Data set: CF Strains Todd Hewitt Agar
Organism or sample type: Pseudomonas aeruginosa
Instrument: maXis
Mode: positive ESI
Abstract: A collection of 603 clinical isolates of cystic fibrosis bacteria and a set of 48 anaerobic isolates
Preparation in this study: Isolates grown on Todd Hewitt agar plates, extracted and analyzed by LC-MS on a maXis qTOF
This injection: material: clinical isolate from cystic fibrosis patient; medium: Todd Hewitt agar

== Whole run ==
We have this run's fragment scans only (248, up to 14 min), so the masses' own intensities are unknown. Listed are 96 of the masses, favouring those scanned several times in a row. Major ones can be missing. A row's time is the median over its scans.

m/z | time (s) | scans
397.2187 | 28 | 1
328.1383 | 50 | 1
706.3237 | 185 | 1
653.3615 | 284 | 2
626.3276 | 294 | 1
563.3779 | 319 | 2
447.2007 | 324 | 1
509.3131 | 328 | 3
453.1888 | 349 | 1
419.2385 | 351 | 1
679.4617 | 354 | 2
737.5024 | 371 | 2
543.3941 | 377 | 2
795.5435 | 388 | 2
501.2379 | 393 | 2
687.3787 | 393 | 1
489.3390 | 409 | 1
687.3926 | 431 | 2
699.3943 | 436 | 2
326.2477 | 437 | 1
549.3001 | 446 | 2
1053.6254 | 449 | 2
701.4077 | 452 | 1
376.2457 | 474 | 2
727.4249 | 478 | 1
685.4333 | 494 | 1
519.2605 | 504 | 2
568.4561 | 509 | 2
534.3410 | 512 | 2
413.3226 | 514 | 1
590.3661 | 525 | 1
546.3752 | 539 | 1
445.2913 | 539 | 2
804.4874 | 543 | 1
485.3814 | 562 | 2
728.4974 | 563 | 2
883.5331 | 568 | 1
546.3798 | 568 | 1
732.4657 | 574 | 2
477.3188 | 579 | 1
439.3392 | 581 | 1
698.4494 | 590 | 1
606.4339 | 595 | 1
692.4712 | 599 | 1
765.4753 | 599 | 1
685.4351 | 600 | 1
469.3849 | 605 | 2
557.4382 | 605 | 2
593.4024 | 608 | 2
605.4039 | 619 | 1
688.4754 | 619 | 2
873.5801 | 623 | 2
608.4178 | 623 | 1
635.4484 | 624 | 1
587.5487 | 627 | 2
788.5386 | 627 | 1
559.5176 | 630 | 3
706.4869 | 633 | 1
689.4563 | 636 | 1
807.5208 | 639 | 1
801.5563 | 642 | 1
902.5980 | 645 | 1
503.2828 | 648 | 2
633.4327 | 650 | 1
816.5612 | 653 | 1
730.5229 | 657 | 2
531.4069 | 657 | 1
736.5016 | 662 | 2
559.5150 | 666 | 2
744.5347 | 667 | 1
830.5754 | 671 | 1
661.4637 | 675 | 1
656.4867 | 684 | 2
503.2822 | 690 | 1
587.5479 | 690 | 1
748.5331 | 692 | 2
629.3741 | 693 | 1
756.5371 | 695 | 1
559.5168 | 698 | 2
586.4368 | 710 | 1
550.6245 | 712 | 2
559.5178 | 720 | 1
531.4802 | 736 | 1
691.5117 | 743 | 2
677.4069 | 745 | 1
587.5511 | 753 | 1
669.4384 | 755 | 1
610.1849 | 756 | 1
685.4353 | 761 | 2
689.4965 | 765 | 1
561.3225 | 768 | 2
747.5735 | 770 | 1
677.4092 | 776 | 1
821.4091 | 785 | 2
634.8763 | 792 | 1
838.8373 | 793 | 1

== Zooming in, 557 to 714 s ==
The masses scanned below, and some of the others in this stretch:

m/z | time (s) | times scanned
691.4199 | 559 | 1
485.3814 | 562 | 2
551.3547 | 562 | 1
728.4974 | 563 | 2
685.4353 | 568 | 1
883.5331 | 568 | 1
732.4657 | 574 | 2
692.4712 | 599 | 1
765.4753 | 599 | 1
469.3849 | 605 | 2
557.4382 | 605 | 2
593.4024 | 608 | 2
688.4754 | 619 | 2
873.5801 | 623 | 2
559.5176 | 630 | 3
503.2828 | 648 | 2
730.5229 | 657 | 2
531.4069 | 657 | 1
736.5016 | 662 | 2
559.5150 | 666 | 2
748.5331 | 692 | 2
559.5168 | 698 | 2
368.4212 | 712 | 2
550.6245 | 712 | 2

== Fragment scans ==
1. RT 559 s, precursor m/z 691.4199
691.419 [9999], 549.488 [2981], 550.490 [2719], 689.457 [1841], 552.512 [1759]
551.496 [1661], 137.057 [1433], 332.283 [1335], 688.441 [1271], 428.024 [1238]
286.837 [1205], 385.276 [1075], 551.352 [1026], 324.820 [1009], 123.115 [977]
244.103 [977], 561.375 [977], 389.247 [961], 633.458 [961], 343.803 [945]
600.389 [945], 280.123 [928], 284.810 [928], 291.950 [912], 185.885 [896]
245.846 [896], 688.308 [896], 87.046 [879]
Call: Tentative composition C40H60NaO8+. This ion alone may not settle the call. Much of the strong signal is not assigned to this ion.

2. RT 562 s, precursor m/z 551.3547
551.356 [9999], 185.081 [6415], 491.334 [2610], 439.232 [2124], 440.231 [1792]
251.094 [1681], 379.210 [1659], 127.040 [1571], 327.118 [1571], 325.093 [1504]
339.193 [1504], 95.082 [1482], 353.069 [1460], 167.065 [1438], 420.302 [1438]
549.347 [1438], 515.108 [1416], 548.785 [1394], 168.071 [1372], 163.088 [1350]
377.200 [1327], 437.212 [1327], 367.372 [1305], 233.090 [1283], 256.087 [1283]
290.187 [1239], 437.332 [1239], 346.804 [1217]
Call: Tentative composition C29H52NaO8+. This scan alone may not settle the call.

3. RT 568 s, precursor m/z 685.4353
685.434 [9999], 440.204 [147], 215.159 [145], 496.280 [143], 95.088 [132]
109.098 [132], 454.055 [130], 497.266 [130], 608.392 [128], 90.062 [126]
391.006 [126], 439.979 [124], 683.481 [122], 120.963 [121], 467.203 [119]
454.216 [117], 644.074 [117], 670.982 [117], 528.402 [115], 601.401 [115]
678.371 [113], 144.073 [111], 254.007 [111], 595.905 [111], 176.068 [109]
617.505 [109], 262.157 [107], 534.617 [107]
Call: Composition C42H63NaO4P+; not identified further. This ion alone may not settle the call.

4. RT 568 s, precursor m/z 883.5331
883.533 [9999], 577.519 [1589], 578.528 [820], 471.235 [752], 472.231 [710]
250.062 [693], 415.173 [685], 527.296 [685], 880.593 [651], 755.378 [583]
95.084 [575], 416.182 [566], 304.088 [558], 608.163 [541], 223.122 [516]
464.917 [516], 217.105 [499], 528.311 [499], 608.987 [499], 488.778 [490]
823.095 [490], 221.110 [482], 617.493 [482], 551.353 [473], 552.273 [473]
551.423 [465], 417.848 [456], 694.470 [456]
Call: A weak lead: PI 36:3, C45H81O13P, [M+Na]+. This ion alone may not settle the call. Estimated probability 0.51.

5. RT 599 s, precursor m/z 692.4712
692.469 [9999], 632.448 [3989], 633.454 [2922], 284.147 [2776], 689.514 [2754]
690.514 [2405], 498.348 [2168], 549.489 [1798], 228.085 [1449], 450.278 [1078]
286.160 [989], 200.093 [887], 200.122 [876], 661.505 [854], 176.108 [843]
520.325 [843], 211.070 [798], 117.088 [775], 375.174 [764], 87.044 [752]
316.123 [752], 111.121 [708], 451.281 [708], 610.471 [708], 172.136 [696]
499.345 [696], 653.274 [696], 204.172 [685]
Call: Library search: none. Formula: undetermined. Mass differences fit C2H4O2 to 632.448. By mass alone: 87.044 C4H7O2+.

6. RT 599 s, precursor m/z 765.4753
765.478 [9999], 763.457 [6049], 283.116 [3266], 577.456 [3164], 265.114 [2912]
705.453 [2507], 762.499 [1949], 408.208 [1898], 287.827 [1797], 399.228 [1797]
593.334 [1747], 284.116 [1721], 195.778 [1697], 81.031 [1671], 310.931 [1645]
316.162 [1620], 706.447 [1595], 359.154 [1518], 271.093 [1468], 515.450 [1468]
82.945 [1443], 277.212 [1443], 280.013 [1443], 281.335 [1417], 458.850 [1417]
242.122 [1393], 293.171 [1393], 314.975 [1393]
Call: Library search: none. Formula: undetermined. Mass differences fit C2H4O2 to 705.453.

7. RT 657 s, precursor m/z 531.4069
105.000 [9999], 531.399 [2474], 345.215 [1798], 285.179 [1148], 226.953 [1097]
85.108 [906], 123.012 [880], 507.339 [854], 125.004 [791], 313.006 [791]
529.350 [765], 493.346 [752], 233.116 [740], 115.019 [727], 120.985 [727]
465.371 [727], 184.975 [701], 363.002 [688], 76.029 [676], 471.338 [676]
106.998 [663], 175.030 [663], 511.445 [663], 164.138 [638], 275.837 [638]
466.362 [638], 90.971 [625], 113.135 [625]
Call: Fragment formulas: 465.371 C29H53O2S+, 125.004 C6H5OS+, 123.012 C3H7O3S+, 106.998 C2H3O5+, 105.000 C3H5O2S+. Tentatively Didodecyl 3,3'-sulphinylbispropionate, CCCCCCCCCCCCOC(=O)CC[S+]([O-])CCC(=O)OCCCCCCCCCCCC or a related isomer (C30H58O5S, [M+H]+). Estimated probability 0.68. Class: Carboxylic acids and derivatives.

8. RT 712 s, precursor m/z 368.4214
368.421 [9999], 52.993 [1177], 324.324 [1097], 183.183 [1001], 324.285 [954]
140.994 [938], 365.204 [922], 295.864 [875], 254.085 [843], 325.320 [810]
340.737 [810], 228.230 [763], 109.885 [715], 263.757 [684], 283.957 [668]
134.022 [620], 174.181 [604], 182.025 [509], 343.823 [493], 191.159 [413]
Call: Tentative composition C25H54N+. This scan alone may not settle the call.

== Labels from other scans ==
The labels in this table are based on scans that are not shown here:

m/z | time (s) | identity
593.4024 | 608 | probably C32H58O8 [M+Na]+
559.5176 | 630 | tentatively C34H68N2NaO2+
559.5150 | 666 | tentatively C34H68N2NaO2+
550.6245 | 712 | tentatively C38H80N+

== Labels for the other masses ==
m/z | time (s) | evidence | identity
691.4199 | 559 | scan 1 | tentatively C40H60NaO8+ (the spectrum may be mixed)
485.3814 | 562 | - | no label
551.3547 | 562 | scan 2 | tentatively C29H52NaO8+
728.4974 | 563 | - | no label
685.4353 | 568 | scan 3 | probably C42H63NaO4P+
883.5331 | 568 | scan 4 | tentatively PI 36:3, C45H81O13P [M+Na]+
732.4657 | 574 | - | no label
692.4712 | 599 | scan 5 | no label
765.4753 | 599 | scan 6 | no label
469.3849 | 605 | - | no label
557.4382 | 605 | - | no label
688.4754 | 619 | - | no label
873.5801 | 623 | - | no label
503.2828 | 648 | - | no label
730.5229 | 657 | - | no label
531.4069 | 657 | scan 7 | tentatively Didodecyl 3,3'-sulphinylbispropionate or an isomer, C30H58O5S [M+H]+, usually a lab contaminant
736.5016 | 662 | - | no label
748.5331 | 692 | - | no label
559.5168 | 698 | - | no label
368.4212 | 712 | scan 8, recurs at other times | tentatively C25H54N+ (perhaps background, or a peak's tail)